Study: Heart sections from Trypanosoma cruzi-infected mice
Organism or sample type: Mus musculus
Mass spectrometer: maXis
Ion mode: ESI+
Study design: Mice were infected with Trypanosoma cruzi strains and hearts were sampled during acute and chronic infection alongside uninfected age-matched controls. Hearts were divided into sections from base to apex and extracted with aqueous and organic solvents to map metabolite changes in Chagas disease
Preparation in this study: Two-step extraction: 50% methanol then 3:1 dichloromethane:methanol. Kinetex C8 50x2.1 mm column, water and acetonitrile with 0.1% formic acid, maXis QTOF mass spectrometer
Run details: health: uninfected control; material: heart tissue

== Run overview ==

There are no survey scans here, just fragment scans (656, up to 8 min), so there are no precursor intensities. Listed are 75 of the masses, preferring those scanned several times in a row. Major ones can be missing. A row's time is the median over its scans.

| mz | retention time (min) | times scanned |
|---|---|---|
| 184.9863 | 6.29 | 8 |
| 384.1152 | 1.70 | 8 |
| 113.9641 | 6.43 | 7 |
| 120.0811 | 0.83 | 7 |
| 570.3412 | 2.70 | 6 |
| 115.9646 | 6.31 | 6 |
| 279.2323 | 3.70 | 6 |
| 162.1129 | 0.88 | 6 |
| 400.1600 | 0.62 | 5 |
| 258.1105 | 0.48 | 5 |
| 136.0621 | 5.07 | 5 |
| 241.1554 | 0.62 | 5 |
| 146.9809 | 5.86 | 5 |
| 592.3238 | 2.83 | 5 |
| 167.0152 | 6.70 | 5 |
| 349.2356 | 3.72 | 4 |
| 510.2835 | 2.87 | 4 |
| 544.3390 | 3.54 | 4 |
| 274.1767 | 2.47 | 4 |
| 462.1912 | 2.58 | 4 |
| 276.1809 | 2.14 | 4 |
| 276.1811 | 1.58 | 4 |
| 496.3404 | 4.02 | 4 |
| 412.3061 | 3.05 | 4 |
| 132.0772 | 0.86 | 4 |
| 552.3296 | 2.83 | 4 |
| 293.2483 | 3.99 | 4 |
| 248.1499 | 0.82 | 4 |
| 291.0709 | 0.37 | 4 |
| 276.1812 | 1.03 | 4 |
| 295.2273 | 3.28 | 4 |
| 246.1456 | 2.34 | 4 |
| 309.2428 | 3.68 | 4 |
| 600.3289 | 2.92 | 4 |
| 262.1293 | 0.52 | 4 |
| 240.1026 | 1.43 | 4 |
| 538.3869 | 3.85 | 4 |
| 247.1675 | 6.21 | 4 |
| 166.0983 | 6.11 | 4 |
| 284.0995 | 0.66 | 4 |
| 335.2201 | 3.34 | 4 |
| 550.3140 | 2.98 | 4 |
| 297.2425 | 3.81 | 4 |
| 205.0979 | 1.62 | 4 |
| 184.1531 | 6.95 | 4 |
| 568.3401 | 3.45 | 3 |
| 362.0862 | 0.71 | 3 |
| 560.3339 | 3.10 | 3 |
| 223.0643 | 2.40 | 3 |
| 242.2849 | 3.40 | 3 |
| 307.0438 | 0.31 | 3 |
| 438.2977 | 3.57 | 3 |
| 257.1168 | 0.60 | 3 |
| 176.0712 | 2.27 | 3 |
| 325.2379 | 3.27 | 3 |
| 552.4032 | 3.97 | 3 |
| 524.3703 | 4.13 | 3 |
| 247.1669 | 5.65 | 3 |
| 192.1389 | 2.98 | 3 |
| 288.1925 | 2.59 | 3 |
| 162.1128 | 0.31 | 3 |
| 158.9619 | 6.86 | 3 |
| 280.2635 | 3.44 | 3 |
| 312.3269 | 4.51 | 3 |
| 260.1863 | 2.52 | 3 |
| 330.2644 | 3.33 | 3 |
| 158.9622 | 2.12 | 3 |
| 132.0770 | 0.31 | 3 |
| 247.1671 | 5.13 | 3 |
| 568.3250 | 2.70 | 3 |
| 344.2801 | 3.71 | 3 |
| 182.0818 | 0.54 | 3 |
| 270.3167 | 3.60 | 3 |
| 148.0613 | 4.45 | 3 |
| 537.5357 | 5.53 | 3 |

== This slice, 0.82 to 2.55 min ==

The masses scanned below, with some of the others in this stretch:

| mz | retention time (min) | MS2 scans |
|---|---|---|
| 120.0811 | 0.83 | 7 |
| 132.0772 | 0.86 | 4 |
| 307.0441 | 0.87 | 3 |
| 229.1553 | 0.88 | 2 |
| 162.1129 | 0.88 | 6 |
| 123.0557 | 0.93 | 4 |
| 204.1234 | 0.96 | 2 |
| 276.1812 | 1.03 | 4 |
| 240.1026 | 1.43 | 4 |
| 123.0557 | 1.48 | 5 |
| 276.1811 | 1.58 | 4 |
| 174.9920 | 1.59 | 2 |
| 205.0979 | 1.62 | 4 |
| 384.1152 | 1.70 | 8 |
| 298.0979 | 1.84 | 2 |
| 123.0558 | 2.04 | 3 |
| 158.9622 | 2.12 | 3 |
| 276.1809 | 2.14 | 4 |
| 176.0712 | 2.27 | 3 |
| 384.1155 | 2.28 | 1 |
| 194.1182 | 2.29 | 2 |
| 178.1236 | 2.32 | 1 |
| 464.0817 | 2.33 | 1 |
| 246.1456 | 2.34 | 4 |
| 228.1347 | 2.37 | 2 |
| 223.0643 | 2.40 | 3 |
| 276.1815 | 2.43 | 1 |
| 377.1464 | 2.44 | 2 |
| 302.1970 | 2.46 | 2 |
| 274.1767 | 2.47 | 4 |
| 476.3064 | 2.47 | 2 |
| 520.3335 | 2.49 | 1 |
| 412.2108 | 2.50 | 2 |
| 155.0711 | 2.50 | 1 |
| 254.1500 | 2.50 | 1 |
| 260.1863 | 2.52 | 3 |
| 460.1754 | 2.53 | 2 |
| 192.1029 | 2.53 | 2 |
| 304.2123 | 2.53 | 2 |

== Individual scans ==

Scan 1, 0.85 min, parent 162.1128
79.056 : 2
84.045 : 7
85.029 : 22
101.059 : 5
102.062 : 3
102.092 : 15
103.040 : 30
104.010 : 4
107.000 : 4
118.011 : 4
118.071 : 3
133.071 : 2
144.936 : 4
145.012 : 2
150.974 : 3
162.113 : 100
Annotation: The ion is C7H16NO3+. (p = 1.00). Likely class: Organonitrogen compounds.
Peaks:
  84.045 C4H6NO+
  85.029 C4H5O2+
  101.059 C5H9O2+ loss of C2H7NO
  102.092 C5H12NO+ loss of C2H4O2
  103.040 C4H7O3+ loss of C3H9N
  162.113 precursor

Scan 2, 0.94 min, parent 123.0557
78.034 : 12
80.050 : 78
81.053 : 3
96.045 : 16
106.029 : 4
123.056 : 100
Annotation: The ion is C6H7N2O+. (p = 1.00). Likely class: Pyridines and derivatives.
Peaks:
  78.034 C5H4N+ loss of CH3NO
  80.050 C5H6N+ loss of HNCO
  96.045 C5H6NO+ loss of HCN
  106.029 C6H4NO+ loss of NH3
  123.056 precursor

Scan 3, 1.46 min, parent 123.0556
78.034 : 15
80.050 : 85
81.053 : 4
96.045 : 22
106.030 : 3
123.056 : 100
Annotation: The ion is C6H7N2O+. (p = 1.00). Likely class: Pyridines and derivatives.
Peaks:
  78.034 C5H4N+ loss of CH3NO
  80.050 C5H6N+ loss of HNCO
  96.045 C5H6NO+ loss of HCN
  123.056 precursor

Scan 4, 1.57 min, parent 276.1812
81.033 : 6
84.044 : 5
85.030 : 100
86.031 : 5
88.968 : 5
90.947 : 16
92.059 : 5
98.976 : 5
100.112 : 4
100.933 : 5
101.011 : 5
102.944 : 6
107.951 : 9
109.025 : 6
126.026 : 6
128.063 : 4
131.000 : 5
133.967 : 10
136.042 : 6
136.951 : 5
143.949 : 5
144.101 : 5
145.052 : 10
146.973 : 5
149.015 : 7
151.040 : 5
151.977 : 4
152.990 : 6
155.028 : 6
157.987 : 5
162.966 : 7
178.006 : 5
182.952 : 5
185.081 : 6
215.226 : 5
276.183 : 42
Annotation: acylcarnitine; CAR 6:0;O; C13H25NO5; [M+H]+. The places of the oxygens and of any double bond are not determined.
Peaks:
  81.033 C5H5O+
  84.044 C4H6NO+ loss of C9H20O4
  85.030 C4H5O2+ loss of C9H21NO3
  100.112 C6H14N+ loss of C7H12O5
  151.040 C8H7O3+
  276.183 precursor

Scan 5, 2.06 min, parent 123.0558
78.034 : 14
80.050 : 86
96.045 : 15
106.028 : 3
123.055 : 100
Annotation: Best structure, with high confidence: Nicotinamide, NC(=O)c1cccnc1 (C6H6N2O, [M+H]+). (p = 0.91). Likely class: Pyridines and derivatives.
Peaks:
  78.034 C5H4N+ loss of CH3NO
  80.050 C5H6N+ loss of HNCO
  96.045 C5H6NO+ loss of HCN
  123.055 precursor
Structure candidates for C6H6N2O [M+H]+, most likely first:
  Nicotinamide, NC(=O)c1cccnc1 0.91
  not listed 0.09

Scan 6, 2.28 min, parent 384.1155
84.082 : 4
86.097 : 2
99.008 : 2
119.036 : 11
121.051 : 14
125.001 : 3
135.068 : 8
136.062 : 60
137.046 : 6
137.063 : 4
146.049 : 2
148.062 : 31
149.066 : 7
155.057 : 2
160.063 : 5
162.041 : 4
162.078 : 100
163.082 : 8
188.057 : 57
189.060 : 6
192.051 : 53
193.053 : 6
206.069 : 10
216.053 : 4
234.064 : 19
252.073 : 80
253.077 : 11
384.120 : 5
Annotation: Level 2: S-N6-succinyladenosine | C14H17N5O8 | [M+H]+ | O=C(O)CC(Nc1ncnc2c1ncn2C1OC(CO)C(O)C1O)C(=O)O A positional isomer or stereoisomer could give the same spectrum. Compound class: Purine nucleosides.
Peaks:
  119.036 C5H3N4+
  252.073 C9H10N5O4+ (piece *n1cnc2c(NC(CC(=O)O)C(=O)O)ncnc21)
  384.120 precursor

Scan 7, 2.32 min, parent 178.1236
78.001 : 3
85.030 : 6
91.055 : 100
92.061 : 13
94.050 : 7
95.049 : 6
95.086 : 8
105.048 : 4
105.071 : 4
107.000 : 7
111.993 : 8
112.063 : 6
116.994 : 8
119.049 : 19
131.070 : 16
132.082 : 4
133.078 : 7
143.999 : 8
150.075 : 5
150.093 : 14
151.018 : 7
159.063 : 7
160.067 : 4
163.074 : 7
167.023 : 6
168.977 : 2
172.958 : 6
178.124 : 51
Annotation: C11H16NO+; most likely C11H15NO as [M+H]+. No structure assigned. (p = 0.96).
Peaks:
  91.055 C7H7+ loss of C4H9NO
  95.049 C6H7O+ loss of C5H9N
  95.086 C7H11+ loss of C4H5NO
  105.071 C8H9+ loss of C3H7NO
  119.049 C8H7O+ loss of C3H9N
  132.082 C9H10N+ loss of C2H6O
  150.093 C9H12NO+ loss of C2H4
  178.124 precursor
Structure candidates for C11H15NO [M+H]+, most likely first:
  Phenmetrazine, CC1NCCOC1c1ccccc1 0.07
  N-(2-methyl-1-phenylpropan-2-yl)formamide, CC(C)(Cc1ccccc1)NC=O 0.05
  not listed 0.88

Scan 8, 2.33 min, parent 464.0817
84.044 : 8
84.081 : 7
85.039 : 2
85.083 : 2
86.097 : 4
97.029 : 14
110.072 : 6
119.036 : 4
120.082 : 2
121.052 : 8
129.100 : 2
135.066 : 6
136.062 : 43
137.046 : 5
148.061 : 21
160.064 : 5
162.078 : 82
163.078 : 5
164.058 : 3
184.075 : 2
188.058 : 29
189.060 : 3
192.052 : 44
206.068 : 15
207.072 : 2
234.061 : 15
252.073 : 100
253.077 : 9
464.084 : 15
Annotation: [M+H]+ of 2-[[9-[(2S,3S,4R,5R)-3,4-dihydroxy-5-(phosphonooxymethyl)oxolan-2-yl]purin-6-yl]amino]butanedioic acid (C14H18N5O11P); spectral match. O=C(O)CC(Nc1ncnc2c1ncn2C1OC(COP(=O)(O)O)C(O)C1O)C(=O)O No standard was run, so an isomer is possible. Belongs to Nucleosides, nucleotides, and analogues / Purine nucleotides.
Peaks:
  84.044 C4H6NO+
  84.081 C5H10N+
  86.097 C5H12N+
  97.029 C5H5O2+
  110.072 C5H8N3+
  464.084 precursor

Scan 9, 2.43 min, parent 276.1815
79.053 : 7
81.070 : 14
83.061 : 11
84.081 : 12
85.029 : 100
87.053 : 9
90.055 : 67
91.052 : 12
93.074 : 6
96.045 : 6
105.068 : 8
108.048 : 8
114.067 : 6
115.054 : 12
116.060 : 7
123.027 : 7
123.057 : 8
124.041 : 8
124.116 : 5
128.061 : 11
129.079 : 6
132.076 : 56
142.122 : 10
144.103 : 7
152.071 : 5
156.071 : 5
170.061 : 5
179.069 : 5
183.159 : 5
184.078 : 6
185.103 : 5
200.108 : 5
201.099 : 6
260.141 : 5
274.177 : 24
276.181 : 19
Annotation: Level 3: CAR 6:0;O | C13H25NO5 | [M+H]+. The places of the oxygens and of any double bond are not determined.
Peaks:
  81.070 C6H9+ loss of C7H17NO5
  84.081 C5H10N+ loss of C8H16O5
  85.029 C4H5O2+ loss of C9H21NO3
  90.055 C3H8NO2+ loss of C10H18O3
  96.045 C5H6NO+
  115.054 C9H7+
  124.041 C6H6NO2+
  142.122 C8H16NO+ loss of C5H10O4
  144.103 C7H14NO2+ loss of C6H12O3

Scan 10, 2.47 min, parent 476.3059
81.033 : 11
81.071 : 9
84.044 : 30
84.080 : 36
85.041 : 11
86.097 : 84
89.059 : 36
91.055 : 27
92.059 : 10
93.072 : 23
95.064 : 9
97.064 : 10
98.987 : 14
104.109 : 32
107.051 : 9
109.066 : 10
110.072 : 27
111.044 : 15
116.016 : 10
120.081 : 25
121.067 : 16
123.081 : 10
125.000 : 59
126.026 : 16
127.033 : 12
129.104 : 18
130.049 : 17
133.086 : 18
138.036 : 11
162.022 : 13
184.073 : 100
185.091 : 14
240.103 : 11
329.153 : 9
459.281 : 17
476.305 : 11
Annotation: Mass differences fit NH3 to 459.281. Low-mass fragments fit 120.081 C8H10N+, 107.051 C7H7O+, 91.055 C7H7+, 89.059 C4H9O2+, 86.097 C5H12N+, 85.041 C3H5N2O+, 84.080 C5H10N+, 84.044 C4H6NO+, 81.071 C6H9+. Often a marker: 120.081 (phenylalanine immonium), 91.055 (benzyl or tropylium), 89.059 (polyethylene glycol unit); isomers are possible. Formula: undetermined. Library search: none.

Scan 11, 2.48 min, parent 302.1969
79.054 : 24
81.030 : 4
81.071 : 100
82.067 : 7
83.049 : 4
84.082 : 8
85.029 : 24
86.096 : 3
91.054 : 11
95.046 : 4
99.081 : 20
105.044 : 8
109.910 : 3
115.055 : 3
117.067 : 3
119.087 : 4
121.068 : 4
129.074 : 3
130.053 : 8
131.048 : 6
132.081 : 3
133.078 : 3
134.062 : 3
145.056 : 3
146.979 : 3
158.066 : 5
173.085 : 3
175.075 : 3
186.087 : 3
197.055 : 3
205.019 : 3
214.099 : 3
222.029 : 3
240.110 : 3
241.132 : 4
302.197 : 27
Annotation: The ion is C15H28NO5+. A better scan would help confirm this. (p = 0.94).
Peaks:
  79.054 C6H7+
  81.071 C6H9+
  84.082 C5H10N+
  85.029 C4H5O2+
  91.054 C7H7+
  99.081 C6H11O+
  131.048 C9H7O+
  302.197 precursor

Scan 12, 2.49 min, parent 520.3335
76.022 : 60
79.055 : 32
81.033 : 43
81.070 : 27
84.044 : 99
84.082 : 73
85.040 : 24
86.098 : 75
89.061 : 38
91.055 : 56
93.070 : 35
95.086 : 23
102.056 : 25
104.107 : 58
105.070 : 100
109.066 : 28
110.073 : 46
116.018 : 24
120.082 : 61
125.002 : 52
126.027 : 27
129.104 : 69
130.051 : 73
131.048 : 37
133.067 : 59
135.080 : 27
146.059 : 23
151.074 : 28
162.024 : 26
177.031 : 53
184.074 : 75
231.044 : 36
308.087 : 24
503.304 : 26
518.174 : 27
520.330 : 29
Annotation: Low-mass fragments fit 129.104 C6H13N2O+, 120.082 C8H10N+, 109.066 C7H9O+, 104.107 C5H14NO+, 102.056 C4H8NO2+, 95.086 C7H11+, 93.070 C7H9+, 91.055 C7H7+, 89.061 C4H9O2+, 86.098 C5H12N+, 85.040 C3H5N2O+, 84.082 C5H10N+, 84.044 C4H6NO+, 81.070 C6H9+, 79.055 C6H7+. Often a marker: 120.082 (phenylalanine immonium), 104.107 (choline), 91.055 (benzyl or tropylium); isomers are possible. Formula: undetermined. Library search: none.

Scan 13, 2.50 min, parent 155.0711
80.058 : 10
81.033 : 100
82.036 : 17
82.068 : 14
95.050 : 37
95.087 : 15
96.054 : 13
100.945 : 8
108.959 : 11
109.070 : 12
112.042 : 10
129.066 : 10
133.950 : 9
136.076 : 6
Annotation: C8H11O3+; most likely C8H10O3 as [M+H]+. No structure assigned. (p = 0.80).
Peaks:
  81.033 C5H5O+ loss of C3H6O2
  95.050 C6H7O+ loss of C2H4O2

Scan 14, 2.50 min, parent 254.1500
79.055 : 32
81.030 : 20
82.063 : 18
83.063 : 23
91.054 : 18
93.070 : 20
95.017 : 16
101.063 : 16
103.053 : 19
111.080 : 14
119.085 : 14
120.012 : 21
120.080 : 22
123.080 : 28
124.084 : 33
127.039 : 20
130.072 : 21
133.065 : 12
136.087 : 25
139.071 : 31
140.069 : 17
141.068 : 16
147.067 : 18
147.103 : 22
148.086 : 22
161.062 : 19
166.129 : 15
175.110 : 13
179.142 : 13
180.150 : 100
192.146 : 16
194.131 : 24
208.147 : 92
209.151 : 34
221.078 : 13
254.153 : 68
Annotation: Mass differences fit CH2O2 to 208.147, C2H2O3 to 180.150. Candidate ion formulas, none certain: C12H20N3O3+, score 0.76. The first would be C12H19N3O3 as [M+H]+. If C12H20N3O3+: assigned ions: 208.147 C11H18N3O+, 180.150 C10H18N3+, 147.103 C7H15O3+, 141.068 C6H9N2O2+, 136.087 C7H10N3+, 133.065 C9H9O+, 127.039 C6H7O3+, 123.080 C8H11O+, 119.085 C9H11+, 111.080 C7H11O+, 103.053 C8H7+, 93.070 C7H9+, 91.054 C7H7+, 79.055 C6H7+. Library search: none.

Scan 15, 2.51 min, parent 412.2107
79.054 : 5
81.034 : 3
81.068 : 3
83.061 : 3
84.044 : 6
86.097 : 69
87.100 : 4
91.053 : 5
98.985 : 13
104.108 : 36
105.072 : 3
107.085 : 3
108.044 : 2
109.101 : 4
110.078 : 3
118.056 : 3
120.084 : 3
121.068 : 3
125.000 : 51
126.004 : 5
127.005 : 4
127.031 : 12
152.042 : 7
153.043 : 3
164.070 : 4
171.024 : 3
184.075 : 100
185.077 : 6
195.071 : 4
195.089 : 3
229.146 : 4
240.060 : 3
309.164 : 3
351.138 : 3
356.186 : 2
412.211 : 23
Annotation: A weak lead: LPC 9:1;O, C17H34NO8P, [M+H]+. (p = 0.50).
Peaks:
  79.054 C6H7+
  84.044 C4H6NO+
  86.097 C5H12N+
  91.053 C7H7+
  98.985 H4O4P+
  104.108 C5H14NO+
  125.000 C2H6O4P+
  184.075 C5H15NO4P+
  412.211 precursor

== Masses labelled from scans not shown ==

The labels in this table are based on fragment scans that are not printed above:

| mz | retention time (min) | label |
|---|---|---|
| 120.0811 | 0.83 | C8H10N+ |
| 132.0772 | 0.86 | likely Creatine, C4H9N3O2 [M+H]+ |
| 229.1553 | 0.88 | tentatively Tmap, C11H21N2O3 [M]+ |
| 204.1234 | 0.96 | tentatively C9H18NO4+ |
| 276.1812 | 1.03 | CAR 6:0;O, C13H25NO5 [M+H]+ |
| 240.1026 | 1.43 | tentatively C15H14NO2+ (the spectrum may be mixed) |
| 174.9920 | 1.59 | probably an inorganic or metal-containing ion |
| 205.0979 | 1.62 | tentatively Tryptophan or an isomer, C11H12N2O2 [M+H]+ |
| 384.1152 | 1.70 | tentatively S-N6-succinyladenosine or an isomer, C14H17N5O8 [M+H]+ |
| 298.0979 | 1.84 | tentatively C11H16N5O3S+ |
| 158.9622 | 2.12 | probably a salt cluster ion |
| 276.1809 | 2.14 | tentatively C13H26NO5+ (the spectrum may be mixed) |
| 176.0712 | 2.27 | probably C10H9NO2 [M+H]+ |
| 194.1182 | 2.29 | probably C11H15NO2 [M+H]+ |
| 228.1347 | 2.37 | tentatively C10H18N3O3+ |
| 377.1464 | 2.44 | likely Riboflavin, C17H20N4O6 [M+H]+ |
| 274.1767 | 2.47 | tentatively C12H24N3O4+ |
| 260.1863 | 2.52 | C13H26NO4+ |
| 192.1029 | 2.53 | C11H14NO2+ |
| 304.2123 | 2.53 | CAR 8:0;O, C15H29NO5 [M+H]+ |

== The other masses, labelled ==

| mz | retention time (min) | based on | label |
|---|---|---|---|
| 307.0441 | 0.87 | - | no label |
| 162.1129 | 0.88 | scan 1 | C7H16NO3+ |
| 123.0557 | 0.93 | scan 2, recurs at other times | C6H7N2O+ (perhaps background, or a peak's tail) |
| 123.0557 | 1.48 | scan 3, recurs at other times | C6H7N2O+ (perhaps background, or a peak's tail) |
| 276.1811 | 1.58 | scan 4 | CAR 6:0;O, C13H25NO5 [M+H]+ |
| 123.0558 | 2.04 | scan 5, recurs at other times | Nicotinamide, C6H6N2O [M+H]+ (perhaps background, or a peak's tail) |
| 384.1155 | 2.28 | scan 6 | putatively S-N6-succinyladenosine, C14H17N5O8 [M+H]+ |
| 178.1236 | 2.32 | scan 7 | probably C11H15NO [M+H]+ |
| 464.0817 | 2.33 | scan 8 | putatively 2-[[9-[(2S,3S,4R,5R)-3,4-dihydroxy-5-(phosphonooxymethyl)oxolan-2-yl]purin-6-yl]amino]butanedioic acid, C14H18N5O11P [M+H]+ |
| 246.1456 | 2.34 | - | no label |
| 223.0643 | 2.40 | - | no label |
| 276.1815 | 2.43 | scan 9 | CAR 6:0;O, C13H25NO5 [M+H]+ |
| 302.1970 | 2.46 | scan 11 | probably C15H28NO5+ |
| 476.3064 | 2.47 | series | likely a PEG-type polymer or detergent, one of a series with steps of C2H4O |
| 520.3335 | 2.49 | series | likely a PEG-type polymer or detergent, one of a series with steps of C2H4O |
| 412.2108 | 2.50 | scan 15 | tentatively LPC 9:1;O, C17H34NO8P [M+H]+ |
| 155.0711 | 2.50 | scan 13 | probably C8H10O3 [M+H]+ |
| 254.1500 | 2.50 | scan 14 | no label |
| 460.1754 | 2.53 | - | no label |